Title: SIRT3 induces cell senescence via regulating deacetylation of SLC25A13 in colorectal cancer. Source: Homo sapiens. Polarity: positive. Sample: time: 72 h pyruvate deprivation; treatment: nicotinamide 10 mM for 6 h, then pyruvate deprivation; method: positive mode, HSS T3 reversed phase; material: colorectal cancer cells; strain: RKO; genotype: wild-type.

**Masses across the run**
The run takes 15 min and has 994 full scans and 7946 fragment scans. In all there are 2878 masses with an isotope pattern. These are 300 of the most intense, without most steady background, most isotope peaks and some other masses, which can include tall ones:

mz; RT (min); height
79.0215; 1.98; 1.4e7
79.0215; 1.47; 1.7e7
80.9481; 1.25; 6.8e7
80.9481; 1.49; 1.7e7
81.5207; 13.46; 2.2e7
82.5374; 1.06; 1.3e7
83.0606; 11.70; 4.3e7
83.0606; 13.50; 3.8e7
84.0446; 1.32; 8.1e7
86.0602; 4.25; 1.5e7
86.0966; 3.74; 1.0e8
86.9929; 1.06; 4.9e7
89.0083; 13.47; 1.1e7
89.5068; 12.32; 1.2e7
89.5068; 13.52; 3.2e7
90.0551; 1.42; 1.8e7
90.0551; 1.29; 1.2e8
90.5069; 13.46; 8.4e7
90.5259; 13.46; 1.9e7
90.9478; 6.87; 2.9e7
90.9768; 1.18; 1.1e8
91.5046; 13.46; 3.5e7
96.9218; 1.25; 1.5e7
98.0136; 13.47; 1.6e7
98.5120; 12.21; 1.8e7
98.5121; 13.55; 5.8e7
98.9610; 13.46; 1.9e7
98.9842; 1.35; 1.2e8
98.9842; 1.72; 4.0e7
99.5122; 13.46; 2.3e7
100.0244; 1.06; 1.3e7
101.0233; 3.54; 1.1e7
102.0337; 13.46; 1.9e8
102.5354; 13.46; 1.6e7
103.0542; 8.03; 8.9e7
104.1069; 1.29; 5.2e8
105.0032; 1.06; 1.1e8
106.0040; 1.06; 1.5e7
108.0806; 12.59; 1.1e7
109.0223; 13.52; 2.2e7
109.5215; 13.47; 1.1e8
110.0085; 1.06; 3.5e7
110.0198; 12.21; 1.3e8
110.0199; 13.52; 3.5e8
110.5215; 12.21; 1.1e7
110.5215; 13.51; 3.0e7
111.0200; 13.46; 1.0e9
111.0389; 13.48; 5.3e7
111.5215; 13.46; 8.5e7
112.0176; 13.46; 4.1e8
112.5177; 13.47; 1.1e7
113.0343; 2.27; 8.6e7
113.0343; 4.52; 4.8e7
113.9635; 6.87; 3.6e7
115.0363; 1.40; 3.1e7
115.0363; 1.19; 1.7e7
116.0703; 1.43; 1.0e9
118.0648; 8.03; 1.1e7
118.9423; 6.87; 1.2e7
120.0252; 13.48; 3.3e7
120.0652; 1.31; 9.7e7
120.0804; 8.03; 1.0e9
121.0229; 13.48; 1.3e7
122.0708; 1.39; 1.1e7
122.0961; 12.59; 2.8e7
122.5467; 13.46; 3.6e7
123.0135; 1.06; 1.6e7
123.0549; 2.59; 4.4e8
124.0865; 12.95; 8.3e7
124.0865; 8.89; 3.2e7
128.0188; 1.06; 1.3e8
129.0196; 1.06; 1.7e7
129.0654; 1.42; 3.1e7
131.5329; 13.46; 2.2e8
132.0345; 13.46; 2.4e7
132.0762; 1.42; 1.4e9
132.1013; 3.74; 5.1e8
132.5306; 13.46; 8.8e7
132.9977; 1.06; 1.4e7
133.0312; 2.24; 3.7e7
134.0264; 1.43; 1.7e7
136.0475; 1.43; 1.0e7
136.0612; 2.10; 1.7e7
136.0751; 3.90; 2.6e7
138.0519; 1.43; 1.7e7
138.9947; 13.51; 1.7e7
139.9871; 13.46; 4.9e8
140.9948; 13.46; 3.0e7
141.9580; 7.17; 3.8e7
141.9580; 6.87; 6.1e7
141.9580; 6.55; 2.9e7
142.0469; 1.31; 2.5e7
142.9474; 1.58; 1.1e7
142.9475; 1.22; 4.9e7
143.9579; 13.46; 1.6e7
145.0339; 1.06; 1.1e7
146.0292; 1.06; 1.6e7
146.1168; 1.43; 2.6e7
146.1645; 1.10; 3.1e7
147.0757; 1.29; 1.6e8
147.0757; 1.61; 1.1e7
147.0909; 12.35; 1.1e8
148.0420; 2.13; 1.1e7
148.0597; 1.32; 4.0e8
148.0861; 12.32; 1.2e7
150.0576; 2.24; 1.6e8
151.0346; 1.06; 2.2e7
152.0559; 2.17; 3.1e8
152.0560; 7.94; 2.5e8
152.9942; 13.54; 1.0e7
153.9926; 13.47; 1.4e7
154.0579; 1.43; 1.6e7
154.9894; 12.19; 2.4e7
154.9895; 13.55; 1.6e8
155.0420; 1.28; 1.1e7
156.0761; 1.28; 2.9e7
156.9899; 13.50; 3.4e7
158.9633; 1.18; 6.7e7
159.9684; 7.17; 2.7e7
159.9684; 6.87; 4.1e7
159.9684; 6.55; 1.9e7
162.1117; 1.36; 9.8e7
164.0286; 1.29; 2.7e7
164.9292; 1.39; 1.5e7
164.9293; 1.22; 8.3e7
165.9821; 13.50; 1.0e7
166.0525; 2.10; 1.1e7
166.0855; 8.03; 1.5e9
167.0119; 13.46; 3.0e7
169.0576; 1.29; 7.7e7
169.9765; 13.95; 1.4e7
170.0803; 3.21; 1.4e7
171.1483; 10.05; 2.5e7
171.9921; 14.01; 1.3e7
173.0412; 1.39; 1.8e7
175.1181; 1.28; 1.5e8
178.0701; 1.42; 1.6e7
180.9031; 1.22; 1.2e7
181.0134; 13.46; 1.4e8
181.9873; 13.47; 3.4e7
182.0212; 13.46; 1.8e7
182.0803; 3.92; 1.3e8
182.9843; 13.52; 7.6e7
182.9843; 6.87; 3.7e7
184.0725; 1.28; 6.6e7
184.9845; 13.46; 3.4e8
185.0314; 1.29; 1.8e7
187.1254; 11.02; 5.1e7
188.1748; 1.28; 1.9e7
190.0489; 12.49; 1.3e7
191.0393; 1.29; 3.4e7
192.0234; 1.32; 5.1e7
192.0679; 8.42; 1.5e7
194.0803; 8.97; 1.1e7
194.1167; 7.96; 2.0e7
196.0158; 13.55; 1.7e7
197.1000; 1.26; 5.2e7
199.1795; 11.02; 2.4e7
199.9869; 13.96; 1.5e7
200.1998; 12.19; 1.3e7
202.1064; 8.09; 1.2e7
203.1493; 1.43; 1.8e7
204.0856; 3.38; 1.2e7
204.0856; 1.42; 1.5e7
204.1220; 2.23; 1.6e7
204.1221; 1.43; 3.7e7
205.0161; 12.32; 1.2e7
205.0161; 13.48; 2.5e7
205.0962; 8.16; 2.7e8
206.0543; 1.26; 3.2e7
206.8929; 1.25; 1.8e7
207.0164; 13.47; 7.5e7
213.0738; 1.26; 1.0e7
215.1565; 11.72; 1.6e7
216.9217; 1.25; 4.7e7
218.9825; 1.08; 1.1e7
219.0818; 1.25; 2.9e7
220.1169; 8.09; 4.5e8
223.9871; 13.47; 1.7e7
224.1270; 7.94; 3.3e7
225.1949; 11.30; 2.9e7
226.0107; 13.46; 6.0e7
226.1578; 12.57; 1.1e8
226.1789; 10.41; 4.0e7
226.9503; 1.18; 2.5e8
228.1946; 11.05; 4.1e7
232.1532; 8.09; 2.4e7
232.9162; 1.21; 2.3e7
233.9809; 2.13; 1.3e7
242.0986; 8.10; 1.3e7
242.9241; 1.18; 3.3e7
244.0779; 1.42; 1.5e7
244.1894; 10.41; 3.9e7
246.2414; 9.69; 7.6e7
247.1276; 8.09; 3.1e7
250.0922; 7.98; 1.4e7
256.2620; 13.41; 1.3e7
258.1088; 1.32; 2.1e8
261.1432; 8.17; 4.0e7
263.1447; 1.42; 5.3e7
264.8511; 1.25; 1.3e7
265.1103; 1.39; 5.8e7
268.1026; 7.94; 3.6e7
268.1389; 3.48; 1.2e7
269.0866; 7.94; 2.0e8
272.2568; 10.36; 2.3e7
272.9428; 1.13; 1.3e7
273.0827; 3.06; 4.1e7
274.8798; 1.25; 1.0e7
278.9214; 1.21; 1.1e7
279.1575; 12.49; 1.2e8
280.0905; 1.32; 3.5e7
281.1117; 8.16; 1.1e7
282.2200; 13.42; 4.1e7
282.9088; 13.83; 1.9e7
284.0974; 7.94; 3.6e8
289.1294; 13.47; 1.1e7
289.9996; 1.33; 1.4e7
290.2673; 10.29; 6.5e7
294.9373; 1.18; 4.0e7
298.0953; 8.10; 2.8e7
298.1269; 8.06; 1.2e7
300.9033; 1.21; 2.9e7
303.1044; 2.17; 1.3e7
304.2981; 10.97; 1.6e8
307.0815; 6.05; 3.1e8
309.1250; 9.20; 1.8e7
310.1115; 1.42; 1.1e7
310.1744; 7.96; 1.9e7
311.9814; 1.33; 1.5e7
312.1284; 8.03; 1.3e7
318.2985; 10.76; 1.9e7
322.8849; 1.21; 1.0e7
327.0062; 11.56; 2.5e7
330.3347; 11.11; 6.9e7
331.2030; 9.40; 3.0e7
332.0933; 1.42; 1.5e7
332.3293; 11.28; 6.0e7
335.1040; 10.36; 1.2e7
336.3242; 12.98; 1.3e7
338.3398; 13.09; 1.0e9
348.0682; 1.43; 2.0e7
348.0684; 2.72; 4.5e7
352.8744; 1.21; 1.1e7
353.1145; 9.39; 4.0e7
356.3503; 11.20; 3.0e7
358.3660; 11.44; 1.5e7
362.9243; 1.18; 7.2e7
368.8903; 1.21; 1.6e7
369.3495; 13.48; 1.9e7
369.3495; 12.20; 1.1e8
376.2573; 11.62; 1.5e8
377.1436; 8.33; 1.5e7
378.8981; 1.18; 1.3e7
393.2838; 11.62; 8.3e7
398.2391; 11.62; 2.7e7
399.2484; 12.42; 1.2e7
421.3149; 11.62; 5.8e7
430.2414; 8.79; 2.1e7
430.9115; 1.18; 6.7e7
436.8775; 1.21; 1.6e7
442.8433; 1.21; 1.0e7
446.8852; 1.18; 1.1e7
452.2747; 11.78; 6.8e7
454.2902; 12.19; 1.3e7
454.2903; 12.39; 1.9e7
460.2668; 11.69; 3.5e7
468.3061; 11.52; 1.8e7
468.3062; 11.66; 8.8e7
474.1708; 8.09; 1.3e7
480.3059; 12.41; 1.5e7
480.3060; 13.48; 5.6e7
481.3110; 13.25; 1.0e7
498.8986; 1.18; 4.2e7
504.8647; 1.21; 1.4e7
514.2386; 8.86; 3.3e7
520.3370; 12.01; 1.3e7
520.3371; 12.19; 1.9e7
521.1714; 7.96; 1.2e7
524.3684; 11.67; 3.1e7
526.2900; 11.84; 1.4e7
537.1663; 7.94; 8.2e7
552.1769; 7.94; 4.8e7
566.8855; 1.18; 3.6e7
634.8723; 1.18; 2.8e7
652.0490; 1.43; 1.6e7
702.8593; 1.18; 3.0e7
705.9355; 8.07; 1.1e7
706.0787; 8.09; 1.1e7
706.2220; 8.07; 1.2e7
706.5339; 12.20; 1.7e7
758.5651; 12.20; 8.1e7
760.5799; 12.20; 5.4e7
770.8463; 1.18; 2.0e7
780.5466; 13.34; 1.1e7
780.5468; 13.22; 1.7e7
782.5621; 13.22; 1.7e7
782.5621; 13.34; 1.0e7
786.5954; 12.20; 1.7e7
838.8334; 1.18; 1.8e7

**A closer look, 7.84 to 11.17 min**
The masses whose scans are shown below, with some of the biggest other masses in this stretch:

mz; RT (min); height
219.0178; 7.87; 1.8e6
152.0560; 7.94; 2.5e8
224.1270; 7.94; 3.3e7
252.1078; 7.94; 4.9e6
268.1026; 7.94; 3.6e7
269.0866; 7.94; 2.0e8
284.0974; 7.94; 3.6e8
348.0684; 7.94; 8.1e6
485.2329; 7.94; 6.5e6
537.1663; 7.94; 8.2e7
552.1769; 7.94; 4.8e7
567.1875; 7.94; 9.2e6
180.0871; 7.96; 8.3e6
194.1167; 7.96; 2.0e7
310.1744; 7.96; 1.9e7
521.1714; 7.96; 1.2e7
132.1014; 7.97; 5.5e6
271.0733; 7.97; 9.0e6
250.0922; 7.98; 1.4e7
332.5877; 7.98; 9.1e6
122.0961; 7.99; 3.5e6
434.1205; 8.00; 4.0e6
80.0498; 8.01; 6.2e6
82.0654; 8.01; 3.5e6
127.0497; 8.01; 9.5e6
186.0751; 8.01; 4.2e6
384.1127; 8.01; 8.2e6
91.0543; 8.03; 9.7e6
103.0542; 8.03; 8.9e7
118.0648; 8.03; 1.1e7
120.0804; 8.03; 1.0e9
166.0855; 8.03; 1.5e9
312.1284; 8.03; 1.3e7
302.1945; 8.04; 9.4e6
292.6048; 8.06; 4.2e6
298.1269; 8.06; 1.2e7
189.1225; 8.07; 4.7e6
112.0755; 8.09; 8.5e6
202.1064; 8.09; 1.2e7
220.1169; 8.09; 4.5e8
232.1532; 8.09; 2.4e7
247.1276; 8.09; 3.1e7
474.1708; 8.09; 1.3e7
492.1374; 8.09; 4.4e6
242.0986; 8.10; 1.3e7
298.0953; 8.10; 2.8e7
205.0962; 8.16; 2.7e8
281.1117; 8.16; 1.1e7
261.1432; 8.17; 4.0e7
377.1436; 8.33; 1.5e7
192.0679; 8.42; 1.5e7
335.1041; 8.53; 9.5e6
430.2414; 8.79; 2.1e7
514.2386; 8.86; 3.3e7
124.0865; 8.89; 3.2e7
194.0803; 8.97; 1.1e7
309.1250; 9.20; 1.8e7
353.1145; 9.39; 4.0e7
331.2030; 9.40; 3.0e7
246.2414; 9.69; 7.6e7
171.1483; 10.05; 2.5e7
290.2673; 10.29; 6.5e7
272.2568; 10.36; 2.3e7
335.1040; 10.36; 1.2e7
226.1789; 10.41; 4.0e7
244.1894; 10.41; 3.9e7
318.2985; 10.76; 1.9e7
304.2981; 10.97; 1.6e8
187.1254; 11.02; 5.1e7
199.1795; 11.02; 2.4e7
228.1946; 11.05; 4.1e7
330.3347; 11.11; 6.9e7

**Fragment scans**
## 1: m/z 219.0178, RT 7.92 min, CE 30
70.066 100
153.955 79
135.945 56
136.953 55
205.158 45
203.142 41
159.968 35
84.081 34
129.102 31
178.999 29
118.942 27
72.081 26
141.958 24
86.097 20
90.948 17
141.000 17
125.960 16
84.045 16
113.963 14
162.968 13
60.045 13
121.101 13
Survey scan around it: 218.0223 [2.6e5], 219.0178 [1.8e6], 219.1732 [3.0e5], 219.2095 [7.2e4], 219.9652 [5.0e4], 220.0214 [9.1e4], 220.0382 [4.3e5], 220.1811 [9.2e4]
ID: Likely inorganic or metal-containing ion.

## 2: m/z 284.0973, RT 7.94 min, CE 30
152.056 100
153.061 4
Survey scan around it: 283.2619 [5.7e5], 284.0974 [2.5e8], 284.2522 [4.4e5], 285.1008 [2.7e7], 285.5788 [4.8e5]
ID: Tentatively Guanosine, Nc1nc2c(ncn2C2OC(CO)C(O)C2O)c(=O)[nH]1 or a related isomer (C10H13N5O5, [M+H]+). Likely class: Purine nucleosides.
Ranked candidates for C10H13N5O5 [M+H]+:
Guanosine, Nc1nc2c(ncn2C2OC(CO)C(O)C2O)c(=O)[nH]1: 12%
Nc1c2ncn(C3OC(CO)C(O)C3O)c2nc[n+]1[O-]: 5%
Crotonoside, Nc1nc(O)nc2c1ncn2C1OC(CO)C(O)C1O: 3%
other: 80%
Peak assignments:
152.056 C5H6N5O+

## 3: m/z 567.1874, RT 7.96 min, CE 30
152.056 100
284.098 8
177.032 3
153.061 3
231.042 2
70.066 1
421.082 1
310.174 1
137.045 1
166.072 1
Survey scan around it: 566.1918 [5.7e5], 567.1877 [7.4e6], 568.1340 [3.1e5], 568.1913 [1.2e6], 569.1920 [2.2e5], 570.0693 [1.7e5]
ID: Elutes with scan 2, and together they fit one molecule, C10H13N5O5, as [M+H]+ there and [2M+H]+ here. So this ion is probably C20H27N10O10+.
Ranked candidates for C10H13N5O5 [2M+H]+:
Guanosine, Nc1nc2c(ncn2C2OC(CO)C(O)C2O)c(=O)[nH]1: 26%
Crotonoside, Nc1nc(O)nc2c1ncn2C1OC(CO)C(O)C1O: 5%
9-pentofuranosyl-9H-purin-6-amine 1-oxide, N=c1c2ncn(C3OC(CO)C(O)C3O)c2ncn1O: 4%
other: 65%
Peak assignments:
152.056 C5H6N5O+

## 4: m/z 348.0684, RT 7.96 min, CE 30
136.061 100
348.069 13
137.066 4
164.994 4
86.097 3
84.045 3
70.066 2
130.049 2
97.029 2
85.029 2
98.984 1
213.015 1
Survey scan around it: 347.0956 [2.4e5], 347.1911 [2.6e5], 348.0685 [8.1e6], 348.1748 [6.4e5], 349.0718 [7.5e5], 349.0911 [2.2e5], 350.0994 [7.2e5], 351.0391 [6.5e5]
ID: Putatively adenosine 5'-monophosphate (C10H14N5O7P, [M+H]+): n1cn(C2OC(COP(=O)(O)O)C(O)C2O)c2ncnc(N)c12 The isomer 3'-AMP (Nc1ncnc2c1ncn2C1OC(CO)C(OP(=O)(O)O)C1O) fits about as well.
Peak assignments:
348.069 precursor
136.061 C5H6N5+
97.029 C5H5O2+

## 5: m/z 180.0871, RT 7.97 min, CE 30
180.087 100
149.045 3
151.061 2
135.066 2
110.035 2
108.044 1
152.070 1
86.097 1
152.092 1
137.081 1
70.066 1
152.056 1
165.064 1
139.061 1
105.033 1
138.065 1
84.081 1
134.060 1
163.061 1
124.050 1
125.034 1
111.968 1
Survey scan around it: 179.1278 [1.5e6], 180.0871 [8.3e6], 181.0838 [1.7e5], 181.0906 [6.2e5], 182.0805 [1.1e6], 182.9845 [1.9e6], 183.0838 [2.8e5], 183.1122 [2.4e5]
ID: Best ion formula, uncertain: C7H10N5O+.
Peak assignments:
180.087 precursor
165.064 C6H7N5O+•
163.061 C7H7N4O+ loss of NH3
152.092 C6H10N5+ loss of CO
152.070 C6H8N4O+•
152.056 C5H6N5O+ loss of C2H4
151.061 C6H7N4O+ loss of CH3N
149.045 C6H5N4O+ loss of CH5N
139.061 C5H7N4O+ loss of C2H3N
138.065 C6H8N3O+ loss of CH2N2
137.081 C6H9N4+ loss of HNCO
135.066 C6H7N4+ loss of CH3NO
124.050 C5H6N3O+ loss of C2H4N2
110.035 C4H4N3O+ loss of C3H6N2
84.081 C5H10N+ loss of C2N4O
70.066 C4H8N+

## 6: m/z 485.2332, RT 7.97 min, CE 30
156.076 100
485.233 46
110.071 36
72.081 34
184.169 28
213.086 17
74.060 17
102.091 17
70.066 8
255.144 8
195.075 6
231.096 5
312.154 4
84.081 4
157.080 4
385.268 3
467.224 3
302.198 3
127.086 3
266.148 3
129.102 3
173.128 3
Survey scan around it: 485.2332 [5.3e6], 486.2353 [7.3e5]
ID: C20H33N6O8+; most likely C20H32N6O8 as [M+H]+. No structure assigned.
Peak assignments:
485.233 precursor
231.096 C9H15N2O5+
213.086 C9H13N2O4+
195.075 C9H11N2O3+
184.169 C11H22NO+
156.076 C6H10N3O2+
110.071 C5H8N3+
102.091 C5H12NO+
84.081 C5H10N+
74.060 C3H8NO+
72.081 C4H10N+
70.066 C4H8N+

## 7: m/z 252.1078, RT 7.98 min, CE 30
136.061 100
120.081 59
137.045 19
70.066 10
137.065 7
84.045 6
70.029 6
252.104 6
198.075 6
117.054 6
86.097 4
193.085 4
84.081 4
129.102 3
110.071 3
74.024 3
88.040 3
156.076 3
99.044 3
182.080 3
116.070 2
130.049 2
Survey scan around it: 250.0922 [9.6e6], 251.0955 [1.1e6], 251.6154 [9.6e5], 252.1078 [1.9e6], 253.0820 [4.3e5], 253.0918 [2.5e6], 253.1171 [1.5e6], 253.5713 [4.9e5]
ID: C10H14N5O3+; most likely C10H13N5O3 as [M+H]+. No structure assigned.
Peak assignments:
137.045 C5H5N4O+
136.061 C5H6N5+
120.081 C8H10N+
117.054 C5H9O3+
84.081 C5H10N+
84.045 C4H6NO+
70.066 C4H8N+
70.029 C3H4NO+

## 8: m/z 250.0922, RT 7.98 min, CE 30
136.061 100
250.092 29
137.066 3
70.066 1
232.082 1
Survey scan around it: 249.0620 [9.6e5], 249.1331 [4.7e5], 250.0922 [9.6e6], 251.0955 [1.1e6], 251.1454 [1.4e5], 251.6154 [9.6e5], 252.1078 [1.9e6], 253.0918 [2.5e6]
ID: Composition C10H12N5O3+; not identified further.
Peak assignments:
250.092 precursor
136.061 C5H6N5+

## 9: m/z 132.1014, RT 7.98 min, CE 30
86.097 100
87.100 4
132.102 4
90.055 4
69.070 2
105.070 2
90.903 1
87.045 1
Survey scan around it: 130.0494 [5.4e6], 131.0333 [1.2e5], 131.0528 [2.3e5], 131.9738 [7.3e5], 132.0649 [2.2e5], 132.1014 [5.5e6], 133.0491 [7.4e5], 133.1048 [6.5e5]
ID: C6H14NO2+; most likely C6H13NO2 as [M+H]+. No structure assigned.
Ranked candidates for C6H13NO2 [M+H]+:
2-(propylamino)propanoic acid, CCCNC(C)C(=O)O: 10%
Leucine, CC(C)CC(N)C(=O)O: 9%
other: 81%
Peak assignments:
132.102 precursor
86.097 C5H12N+ loss of CH2O2

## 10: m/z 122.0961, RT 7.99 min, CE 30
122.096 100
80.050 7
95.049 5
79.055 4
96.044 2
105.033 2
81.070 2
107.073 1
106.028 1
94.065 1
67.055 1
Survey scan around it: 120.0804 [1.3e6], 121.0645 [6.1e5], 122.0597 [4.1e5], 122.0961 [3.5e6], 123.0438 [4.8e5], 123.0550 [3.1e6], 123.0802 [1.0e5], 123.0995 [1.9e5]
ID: C8H12N+; most likely C8H11N as [M+H]+. No structure assigned.
Peak assignments:
122.096 precursor
107.073 C7H9N+•
94.065 C6H8N+ loss of C2H4
81.070 C6H9+ loss of C2H3N
80.050 C5H6N+ loss of C3H6
79.055 C6H7+ loss of C2H5N
67.055 C5H7+ loss of C3H5N

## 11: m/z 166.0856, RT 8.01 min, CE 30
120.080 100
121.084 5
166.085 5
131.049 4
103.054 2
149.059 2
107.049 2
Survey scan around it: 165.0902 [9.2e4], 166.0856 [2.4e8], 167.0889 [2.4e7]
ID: [M+H]+ of Phenylalanine (C9H11NO2); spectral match. NC(Cc1ccccc1)C(=O)O.
Peak assignments:
166.085 precursor
149.059 C9H9O2+ loss of NH3
131.049 C9H7O+ loss of H2O + NH3
120.080 C8H10N+ loss of CH2O2
107.049 C7H7O+ loss of C2H5NO
103.054 C8H7+ loss of CH5NO2

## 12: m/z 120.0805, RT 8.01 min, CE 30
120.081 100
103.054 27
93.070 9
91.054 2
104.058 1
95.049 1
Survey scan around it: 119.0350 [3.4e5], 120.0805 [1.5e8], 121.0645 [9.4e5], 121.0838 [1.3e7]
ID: Appears at about the same time as scan 11, which has this ion among its fragments, so it may be a piece broken off in the ion source. Without that clue: Composition C8H10N+; not identified further. May be an in-source fragment.
Peak assignments:
120.081 precursor
103.054 C8H7+ loss of NH3
93.070 C7H9+ loss of HCN
91.054 C7H7+ loss of CH3N

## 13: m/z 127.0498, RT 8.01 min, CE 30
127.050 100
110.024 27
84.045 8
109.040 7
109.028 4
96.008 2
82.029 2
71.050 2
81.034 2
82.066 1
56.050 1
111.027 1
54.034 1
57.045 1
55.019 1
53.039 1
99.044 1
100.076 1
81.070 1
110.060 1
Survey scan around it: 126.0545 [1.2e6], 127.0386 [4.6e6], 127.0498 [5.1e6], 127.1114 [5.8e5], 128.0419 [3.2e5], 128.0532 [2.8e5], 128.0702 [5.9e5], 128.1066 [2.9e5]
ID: [M+H]+ of Thymine (C5H6N2O2); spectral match. Cc1cnc(O)nc1O.
Peak assignments:
127.050 precursor
110.024 C5H4NO2+ loss of NH3
109.040 C5H5N2O+ loss of H2O
84.045 C4H6NO+ loss of HNCO
82.029 C4H4NO+ loss of CH3NO
56.050 C3H6N+ loss of C2HNO2
54.034 C3H4N+ loss of C2H3NO2

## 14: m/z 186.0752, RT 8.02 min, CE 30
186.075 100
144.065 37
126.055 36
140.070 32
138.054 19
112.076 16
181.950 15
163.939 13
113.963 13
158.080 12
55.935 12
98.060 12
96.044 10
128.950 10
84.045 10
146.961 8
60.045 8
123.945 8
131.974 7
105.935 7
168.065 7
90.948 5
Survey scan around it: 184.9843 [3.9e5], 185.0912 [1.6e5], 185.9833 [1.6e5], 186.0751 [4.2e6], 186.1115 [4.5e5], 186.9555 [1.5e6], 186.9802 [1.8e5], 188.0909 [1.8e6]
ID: Composition C8H12NO4+; not identified further.
Ranked candidates:
N-Acetyl-D-Mannosamine, CC(=O)NC(C=O)C(O)C(O)C(O)CO as [M+H-2H2O]+: 12%
CC(=O)NC1C2OCC(O2)C(O)C1O as [M+H-H2O]+: 11%
N-acetylglucosamine, CC(=O)NC1C(O)OC(CO)C(O)C1O as [M+H-2H2O]+: 10%
other: 67%
Peak assignments:
186.075 precursor
168.065 C8H10NO3+ loss of H2O
158.080 C7H12NO3+ loss of CO
144.065 C6H10NO3+ loss of C2H2O
140.070 C7H10NO2+ loss of CH2O2
138.054 C7H8NO2+ loss of CH4O2
126.055 C6H8NO2+ loss of C2H4O2
112.076 C6H10NO+ loss of C2H2O3
98.060 C5H8NO+ loss of C3H4O3
96.044 C5H6NO+ loss of C3H6O3
84.045 C4H6NO+
60.045 C2H6NO+

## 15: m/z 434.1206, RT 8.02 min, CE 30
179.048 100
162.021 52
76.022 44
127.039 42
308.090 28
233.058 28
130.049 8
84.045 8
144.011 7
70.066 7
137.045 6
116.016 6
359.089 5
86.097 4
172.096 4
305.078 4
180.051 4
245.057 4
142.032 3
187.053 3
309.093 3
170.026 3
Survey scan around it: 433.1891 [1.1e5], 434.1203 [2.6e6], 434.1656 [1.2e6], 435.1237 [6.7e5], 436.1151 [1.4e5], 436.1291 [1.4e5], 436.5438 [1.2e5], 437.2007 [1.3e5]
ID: C16H24N3O9S+; most likely C16H23N3O9S as [M+H]+. No structure assigned. Likely class: Carboxylic acids and derivatives.
Peak assignments:
359.089 C14H19N2O7S+ loss of C2H5NO2
308.090 C10H18N3O6S+
179.048 C5H11N2O3S+
172.096 C8H14NO3+
162.021 C5H8NO3S+
144.011 C5H6NO2S+
130.049 C5H8NO3+
127.039 C6H7O3+
116.016 C4H6NOS+
86.097 C5H12N+
84.045 C4H6NO+
76.022 C2H6NS+
70.066 C4H8N+

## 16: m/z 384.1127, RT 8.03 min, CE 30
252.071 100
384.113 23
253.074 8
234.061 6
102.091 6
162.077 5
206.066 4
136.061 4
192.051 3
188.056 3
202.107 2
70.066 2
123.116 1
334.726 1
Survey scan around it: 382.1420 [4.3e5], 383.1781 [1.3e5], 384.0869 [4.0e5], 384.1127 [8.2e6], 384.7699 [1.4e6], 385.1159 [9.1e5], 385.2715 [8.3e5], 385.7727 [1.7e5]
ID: Putatively S-N6-succinyladenosine (C14H17N5O8, [M+H]+): O=C(O)CC(Nc1ncnc2c1ncn2C1OC(CO)C(O)C1O)C(=O)O.
Peak assignments:
384.113 precursor
136.061 C5H6N5+ protonated adenine

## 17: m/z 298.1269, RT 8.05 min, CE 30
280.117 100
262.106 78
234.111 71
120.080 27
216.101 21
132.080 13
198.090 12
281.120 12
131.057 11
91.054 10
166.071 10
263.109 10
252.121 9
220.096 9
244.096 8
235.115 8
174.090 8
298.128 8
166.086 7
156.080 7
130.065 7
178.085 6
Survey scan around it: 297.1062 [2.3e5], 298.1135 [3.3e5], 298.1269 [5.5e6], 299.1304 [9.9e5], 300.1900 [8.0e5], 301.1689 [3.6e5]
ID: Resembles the [M+H]+ spectrum of a known compound (O=CC(NC(Cc1ccccc1)C(=O)O)C(O)C(O)C(O)CO, m/z 328.1391); the precursor differs by -CH2O. Likely C14H19NO6, observed as [M+H]+. The formula is firmer than the structure.
Peak assignments:
298.128 precursor
280.117 C14H18NO5+ loss of H2O
262.106 C14H16NO4+ loss of 2 H2O
244.096 C14H14NO3+ loss of 3 H2O
234.111 C13H16NO3+ loss of CH2O2 + H2O
220.096 C12H14NO3+ loss of C2H6O3
216.101 C13H14NO2+
198.090 C13H12NO+
178.085 C10H12NO2+
174.090 C11H12NO+
166.086 C9H12NO2+
156.080 C11H10N+
132.080 C9H10N+
130.065 C9H8N+
120.080 C8H10N+
91.054 C7H7+

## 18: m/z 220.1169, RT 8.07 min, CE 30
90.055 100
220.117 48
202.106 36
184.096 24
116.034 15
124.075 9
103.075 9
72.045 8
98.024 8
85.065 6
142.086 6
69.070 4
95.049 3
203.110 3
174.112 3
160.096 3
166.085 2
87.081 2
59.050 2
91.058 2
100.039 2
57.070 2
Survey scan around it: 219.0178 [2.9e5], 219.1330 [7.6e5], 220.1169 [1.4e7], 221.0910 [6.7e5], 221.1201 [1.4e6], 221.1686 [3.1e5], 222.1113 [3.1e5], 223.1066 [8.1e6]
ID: [M+H]+ of pantothenic acid (C9H17NO5); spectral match. CC(C)(CO)C(O)C(=O)NCCC(=O)O.
Peak assignments:
220.117 precursor
202.106 C9H16NO4+ loss of H2O
184.096 C9H14NO3+ loss of 2 H2O
174.112 C8H16NO3+ loss of CH2O2
166.085 C9H12NO2+ loss of 3 H2O
160.096 C7H14NO3+ (piece *CNC(=O)C(O)C(C)(C)CO)
142.086 C7H12NO2+ loss of C2H6O3
124.075 C7H10NO+
116.034 C4H6NO3+ (piece *C(=O)NCCC(=O)O)
103.075 C5H11O2+ (piece *C(O)C(C)(C)CO)
100.039 C4H6NO2+
98.024 C4H4NO2+
95.049 C6H7O+
90.055 C3H8NO2+
87.081 C5H11O+
85.065 C5H9O+
72.045 C3H6NO+
69.070 C5H9+
59.050 C3H7O+
57.070 C4H9+

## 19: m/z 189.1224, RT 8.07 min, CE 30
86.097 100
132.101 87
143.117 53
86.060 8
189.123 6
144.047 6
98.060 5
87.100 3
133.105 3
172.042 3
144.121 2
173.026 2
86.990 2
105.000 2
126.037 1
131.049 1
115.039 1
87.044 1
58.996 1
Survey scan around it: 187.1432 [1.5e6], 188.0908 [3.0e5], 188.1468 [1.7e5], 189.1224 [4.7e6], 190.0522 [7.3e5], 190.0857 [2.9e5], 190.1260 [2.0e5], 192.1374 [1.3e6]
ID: Composition C8H17N2O3+; not identified further.
Peak assignments:
189.123 precursor
143.117 C7H15N2O+ loss of CH2O2
132.101 C6H14NO2+ loss of C2H3NO
98.060 C5H8NO+ loss of C3H9NO2
86.097 C5H12N+
86.060 C4H8NO+

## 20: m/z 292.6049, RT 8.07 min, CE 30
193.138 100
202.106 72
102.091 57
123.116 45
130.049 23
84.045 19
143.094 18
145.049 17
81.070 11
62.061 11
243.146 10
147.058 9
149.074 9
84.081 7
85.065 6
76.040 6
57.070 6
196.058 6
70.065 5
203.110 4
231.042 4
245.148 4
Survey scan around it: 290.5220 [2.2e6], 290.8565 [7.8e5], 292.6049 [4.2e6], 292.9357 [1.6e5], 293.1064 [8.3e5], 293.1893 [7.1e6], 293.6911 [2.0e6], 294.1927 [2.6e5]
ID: Fragments with one fitting formula: 85.065 C5H9O+, 84.081 C5H10N+, 84.045 C4H6NO+, 81.070 C6H9+, 76.040 C2H6NO2+. Often a marker: 84.045 (glutamate or glutamine fragment); isomers are possible. The spectrum may be mixed.

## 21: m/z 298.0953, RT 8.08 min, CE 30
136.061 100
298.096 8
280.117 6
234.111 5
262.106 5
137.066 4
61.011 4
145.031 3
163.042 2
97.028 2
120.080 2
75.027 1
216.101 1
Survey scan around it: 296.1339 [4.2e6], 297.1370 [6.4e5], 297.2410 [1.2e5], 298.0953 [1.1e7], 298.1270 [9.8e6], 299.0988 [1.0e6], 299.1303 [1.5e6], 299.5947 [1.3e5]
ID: [M+H]+ of 5'-methylthioadenosine (C11H15N5O3S); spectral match. CSCC1OC(n2cnc3c(N)ncnc32)C(O)C1O.
Peak assignments:
298.096 precursor
163.042 C6H11O3S+ (piece *C1OC(CSC)C(O)C1O)
145.031 C6H9O2S+
136.061 C5H6N5+ protonated adenine
97.028 C5H5O2+
75.027 C3H7S+
61.011 C2H5S+

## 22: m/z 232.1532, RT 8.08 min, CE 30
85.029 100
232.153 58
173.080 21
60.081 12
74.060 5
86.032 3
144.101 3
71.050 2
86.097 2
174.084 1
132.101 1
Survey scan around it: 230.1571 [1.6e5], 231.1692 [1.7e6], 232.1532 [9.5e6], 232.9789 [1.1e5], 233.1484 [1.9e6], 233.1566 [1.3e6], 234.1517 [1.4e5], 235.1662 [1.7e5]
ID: Lipid CAR 4:0 (C11H21NO4, [M+H]+), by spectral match.
Peak assignments:
232.153 precursor
173.080 C8H13O4+ loss of C3H9N
144.101 C7H14NO2+ loss of C4H8O2
85.029 C4H5O2+
71.050 C4H7O+
60.081 C3H10N+

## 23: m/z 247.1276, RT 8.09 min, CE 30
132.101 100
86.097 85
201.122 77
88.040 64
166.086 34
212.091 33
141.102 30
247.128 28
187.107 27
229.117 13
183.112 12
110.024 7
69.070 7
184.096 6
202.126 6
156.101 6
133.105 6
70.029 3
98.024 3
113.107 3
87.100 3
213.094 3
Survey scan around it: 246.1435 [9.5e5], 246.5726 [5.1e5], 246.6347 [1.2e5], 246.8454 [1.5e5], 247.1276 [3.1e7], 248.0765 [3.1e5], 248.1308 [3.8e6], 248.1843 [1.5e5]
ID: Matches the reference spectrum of aspartylleucine. Formula C10H18N2O5, ion [M+H]+, structure CC(C)CC(NC(=O)C(N)CC(=O)O)C(=O)O. Isomers are not excluded.
Peak assignments:
247.128 precursor
229.117 C10H17N2O4+ loss of H2O
212.091 C10H14NO4+ loss of H2O + NH3
201.122 C9H17N2O3+ loss of CH2O2
187.107 C8H15N2O3+ loss of C2H4O2
184.096 C9H14NO3+ loss of CH5NO2
183.112 C9H15N2O2+ loss of CH2O2 + H2O
166.086 C9H12NO2+
156.101 C8H14NO2+ loss of C2H5NO3
141.102 C7H13N2O+
132.101 C6H14NO2+
113.107 C6H13N2+
110.024 C5H4NO2+
98.024 C4H4NO2+
88.040 C3H6NO2+
86.097 C5H12N+
70.029 C3H4NO+
69.070 C5H9+

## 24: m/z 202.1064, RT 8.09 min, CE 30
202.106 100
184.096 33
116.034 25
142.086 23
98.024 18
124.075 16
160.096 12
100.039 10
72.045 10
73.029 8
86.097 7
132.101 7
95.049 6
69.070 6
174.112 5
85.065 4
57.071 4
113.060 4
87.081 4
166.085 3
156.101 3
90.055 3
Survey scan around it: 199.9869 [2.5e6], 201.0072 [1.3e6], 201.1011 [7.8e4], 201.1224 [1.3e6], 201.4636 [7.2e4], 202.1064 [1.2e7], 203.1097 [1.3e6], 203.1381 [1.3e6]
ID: Appears at about the same time as scan 18, and together they fit one molecule, C9H17NO5, as [M+H]+ there and [M+H-H2O]+ here. The ion is then C9H16NO4+.
Peak assignments:
202.106 precursor
184.096 C9H14NO3+ loss of H2O
174.112 C8H16NO3+ loss of CO
166.085 C9H12NO2+ loss of 2 H2O
160.096 C7H14NO3+ loss of C2H2O
156.101 C8H14NO2+ loss of CH2O2
142.086 C7H12NO2+ loss of C2H4O2
132.101 C6H14NO2+ loss of C3H2O2
124.075 C7H10NO+ loss of C2H6O3
116.034 C4H6NO3+ loss of C5H10O
113.060 C6H9O2+ loss of C3H7NO2
100.039 C4H6NO2+
98.024 C4H4NO2+
95.049 C6H7O+
90.055 C3H8NO2+
87.081 C5H11O+
86.097 C5H12N+
85.065 C5H9O+
73.029 C3H5O2+
72.045 C3H6NO+
69.070 C5H9+
57.071 C4H9+

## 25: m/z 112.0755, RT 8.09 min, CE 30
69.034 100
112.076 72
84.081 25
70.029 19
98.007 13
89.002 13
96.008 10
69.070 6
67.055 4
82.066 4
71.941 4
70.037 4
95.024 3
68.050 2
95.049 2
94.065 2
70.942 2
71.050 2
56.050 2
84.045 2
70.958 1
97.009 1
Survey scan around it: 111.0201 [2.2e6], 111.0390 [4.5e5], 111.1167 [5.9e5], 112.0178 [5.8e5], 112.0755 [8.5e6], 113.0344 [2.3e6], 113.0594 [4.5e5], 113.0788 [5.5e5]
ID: C6H10NO+; most likely C6H9NO as [M+H]+. No structure assigned.
Ranked candidates for C6H9NO [M+H]+:
N-Vinyl-2-pyrrolidone, C=CN1CCCC1=O: 43%
1-(aziridin-1-yl)-2-methylprop-2-en-1-one, C=C(C)C(=O)N1CC1: 4%
1-(aziridin-1-yl)but-2-en-1-one, CC=CC(=O)N1CC1: 4%
aziridin-1-yl(cyclopropyl)methanone, O=C(C1CC1)N1CC1: 3%
N-ethylidene-2-methylprop-2-enamide, C=C(C)C(=O)N=CC: 3%
other: 43%
Peak assignments:
112.076 precursor
84.081 C5H10N+ loss of CO
82.066 C5H8N+ loss of CH2O
70.029 C3H4NO+ loss of C3H6
69.070 C5H9+ loss of HNCO
69.034 C4H5O+ loss of C2H5N
67.055 C5H7+ loss of CH3NO

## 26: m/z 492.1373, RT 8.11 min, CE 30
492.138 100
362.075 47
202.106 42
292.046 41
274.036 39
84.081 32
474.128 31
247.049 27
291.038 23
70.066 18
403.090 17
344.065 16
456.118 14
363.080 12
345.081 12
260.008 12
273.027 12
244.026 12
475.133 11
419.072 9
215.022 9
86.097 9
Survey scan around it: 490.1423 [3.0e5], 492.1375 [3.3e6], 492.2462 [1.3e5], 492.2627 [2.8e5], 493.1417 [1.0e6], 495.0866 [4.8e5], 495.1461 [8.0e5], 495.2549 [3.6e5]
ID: Tentative formulas, best first: C21H28NNaO9P+, score 0.51; C16H32NO12P2+, score 0.33. The first would be C21H28NO9P as [M+Na]+. If C21H28NNaO9P+: fragment formulas: 474.128 C21H26NNaO8P+, 403.090 C18H21NaO7P+, 362.075 C15H18NNaO6P+, 344.065 C15H16NNaO5P+, 291.038 C12H13NaO5P+, 273.027 C12H11NaO4P+, 260.008 C10H8NNaO4P+, 247.049 C11H13NaO3P+, 202.106 C9H16NO4+, 86.097 C5H12N+, 84.081 C5H10N+, 70.066 C4H8N+. Neutral losses: H2O to 474.128, 2 H2O to 456.118.

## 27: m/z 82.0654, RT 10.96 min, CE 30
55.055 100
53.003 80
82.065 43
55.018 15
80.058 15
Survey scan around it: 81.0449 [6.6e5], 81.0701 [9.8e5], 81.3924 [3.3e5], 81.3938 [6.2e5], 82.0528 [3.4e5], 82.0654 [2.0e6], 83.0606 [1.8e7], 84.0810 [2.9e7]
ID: Best ion formula, uncertain: C5H8N+.

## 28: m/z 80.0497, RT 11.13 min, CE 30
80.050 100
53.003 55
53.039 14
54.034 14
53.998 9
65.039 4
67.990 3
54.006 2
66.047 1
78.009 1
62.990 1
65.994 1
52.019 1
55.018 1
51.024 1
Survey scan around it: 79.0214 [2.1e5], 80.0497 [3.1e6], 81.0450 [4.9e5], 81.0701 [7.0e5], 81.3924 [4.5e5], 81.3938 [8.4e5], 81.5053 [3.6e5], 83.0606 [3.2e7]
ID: Neutral losses: HCN to 53.039. Fragments with one fitting formula: 65.039 C5H5+.

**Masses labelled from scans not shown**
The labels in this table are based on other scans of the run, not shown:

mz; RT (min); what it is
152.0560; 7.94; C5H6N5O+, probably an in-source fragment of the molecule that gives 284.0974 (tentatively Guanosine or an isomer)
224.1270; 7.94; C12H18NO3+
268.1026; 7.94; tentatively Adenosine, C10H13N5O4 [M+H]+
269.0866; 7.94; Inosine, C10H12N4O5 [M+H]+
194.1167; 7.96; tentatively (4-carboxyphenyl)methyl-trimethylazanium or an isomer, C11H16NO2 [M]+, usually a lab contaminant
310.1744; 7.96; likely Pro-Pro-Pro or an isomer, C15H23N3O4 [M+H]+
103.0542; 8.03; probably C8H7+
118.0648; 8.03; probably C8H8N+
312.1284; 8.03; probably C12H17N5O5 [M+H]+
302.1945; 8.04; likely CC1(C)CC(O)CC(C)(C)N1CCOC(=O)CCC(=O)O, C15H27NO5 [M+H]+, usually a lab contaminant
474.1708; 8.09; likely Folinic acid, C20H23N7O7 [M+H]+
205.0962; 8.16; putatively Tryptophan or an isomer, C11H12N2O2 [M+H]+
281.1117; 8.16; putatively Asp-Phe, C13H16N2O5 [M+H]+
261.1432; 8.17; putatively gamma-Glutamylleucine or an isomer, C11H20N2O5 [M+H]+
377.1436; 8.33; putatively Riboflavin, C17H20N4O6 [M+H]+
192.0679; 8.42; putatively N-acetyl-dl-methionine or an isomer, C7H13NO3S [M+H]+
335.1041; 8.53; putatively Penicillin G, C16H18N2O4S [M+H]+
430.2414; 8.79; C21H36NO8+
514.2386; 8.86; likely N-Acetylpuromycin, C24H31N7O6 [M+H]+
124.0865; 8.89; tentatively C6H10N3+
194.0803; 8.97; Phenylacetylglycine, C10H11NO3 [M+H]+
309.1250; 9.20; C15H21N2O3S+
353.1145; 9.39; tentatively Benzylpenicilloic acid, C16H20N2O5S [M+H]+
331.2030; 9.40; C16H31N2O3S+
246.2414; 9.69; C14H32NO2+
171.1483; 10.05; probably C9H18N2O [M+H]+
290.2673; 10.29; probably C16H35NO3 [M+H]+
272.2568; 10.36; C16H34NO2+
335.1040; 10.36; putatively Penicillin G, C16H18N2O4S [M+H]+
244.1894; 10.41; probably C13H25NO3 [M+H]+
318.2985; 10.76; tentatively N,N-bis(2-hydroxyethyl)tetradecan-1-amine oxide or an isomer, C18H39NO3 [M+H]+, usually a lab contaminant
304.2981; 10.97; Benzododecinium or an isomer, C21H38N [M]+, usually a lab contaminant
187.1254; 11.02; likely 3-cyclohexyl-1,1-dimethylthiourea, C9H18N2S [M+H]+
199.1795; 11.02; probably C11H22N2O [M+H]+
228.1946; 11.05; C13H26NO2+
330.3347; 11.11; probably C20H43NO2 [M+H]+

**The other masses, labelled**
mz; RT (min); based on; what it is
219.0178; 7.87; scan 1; probably an inorganic or metal-containing ion
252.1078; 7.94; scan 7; probably C10H13N5O3 [M+H]+
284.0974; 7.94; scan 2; tentatively Guanosine or an isomer, C10H13N5O5 [M+H]+
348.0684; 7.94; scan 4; putatively adenosine 5'-monophosphate or an isomer, C10H14N5O7P [M+H]+
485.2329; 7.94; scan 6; probably C20H32N6O8 [M+H]+
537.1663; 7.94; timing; probably [2M+H]+ of the molecule that gives 269.0866 (Inosine)
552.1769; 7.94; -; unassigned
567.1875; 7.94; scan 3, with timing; probably [2M+H]+ of the molecule that gives 284.0974 (tentatively Guanosine or an isomer)
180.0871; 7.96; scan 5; tentatively C7H10N5O+
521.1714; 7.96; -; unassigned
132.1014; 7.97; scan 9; probably C6H13NO2 [M+H]+
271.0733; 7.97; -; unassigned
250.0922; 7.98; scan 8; C10H12N5O3+
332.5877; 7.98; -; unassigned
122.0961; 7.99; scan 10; probably C8H11N [M+H]+
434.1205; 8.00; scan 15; probably C16H23N3O9S [M+H]+
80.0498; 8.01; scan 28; unassigned
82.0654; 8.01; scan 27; tentatively C5H8N+
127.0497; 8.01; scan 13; putatively Thymine, C5H6N2O2 [M+H]+
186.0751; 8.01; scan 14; C8H12NO4+
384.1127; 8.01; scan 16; putatively S-N6-succinyladenosine, C14H17N5O8 [M+H]+
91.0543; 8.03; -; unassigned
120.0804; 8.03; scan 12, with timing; C8H10N+, probably an in-source fragment of the molecule that gives 166.0855 (putatively Phenylalanine)
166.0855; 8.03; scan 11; putatively Phenylalanine, C9H11NO2 [M+H]+
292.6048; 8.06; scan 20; unassigned
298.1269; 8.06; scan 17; probably C14H19NO6 [M+H]+
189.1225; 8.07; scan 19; C8H17N2O3+
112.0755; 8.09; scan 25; probably C6H9NO [M+H]+
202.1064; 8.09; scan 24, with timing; probably [M+H-H2O]+ of the molecule that gives 220.1169 (putatively pantothenic acid)
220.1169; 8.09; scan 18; putatively pantothenic acid, C9H17NO5 [M+H]+
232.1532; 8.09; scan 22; putatively CAR 4:0, C11H21NO4 [M+H]+
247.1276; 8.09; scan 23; putatively aspartylleucine or an isomer, C10H18N2O5 [M+H]+
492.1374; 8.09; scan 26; unassigned
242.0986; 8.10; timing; probably [M+Na]+ of the molecule that gives 220.1169 (putatively pantothenic acid)
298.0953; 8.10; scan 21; putatively 5'-methylthioadenosine, C11H15N5O3S [M+H]+
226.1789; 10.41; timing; probably [M+H-H2O]+ of the molecule that gives 244.1894 (C13H25NO3)

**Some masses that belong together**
- At 7.94 min, 2 masses probably come from one molecule, Inosine (C10H12N4O5): 269.0866 [M+H]+ and 537.1663 [2M+H]+.
- At 7.94 min, 3 masses probably come from one molecule, tentatively Guanosine or an isomer (C10H13N5O5): 284.0974 [M+H]+, 567.1875 [2M+H]+ and 152.0560 fragment.
- At 8.03 min, 2 masses probably come from one molecule, putatively Phenylalanine (C9H11NO2): 166.0855 [M+H]+ and 120.0804 fragment.
- At 8.09 min, 3 masses probably come from one molecule, putatively pantothenic acid (C9H17NO5): 220.1169 [M+H]+, 242.0986 [M+Na]+ and 202.1064 [M+H-H2O]+.
- At 10.41 min, 2 masses probably come from one molecule, C13H25NO3: 244.1894 [M+H]+ and 226.1789 [M+H-H2O]+.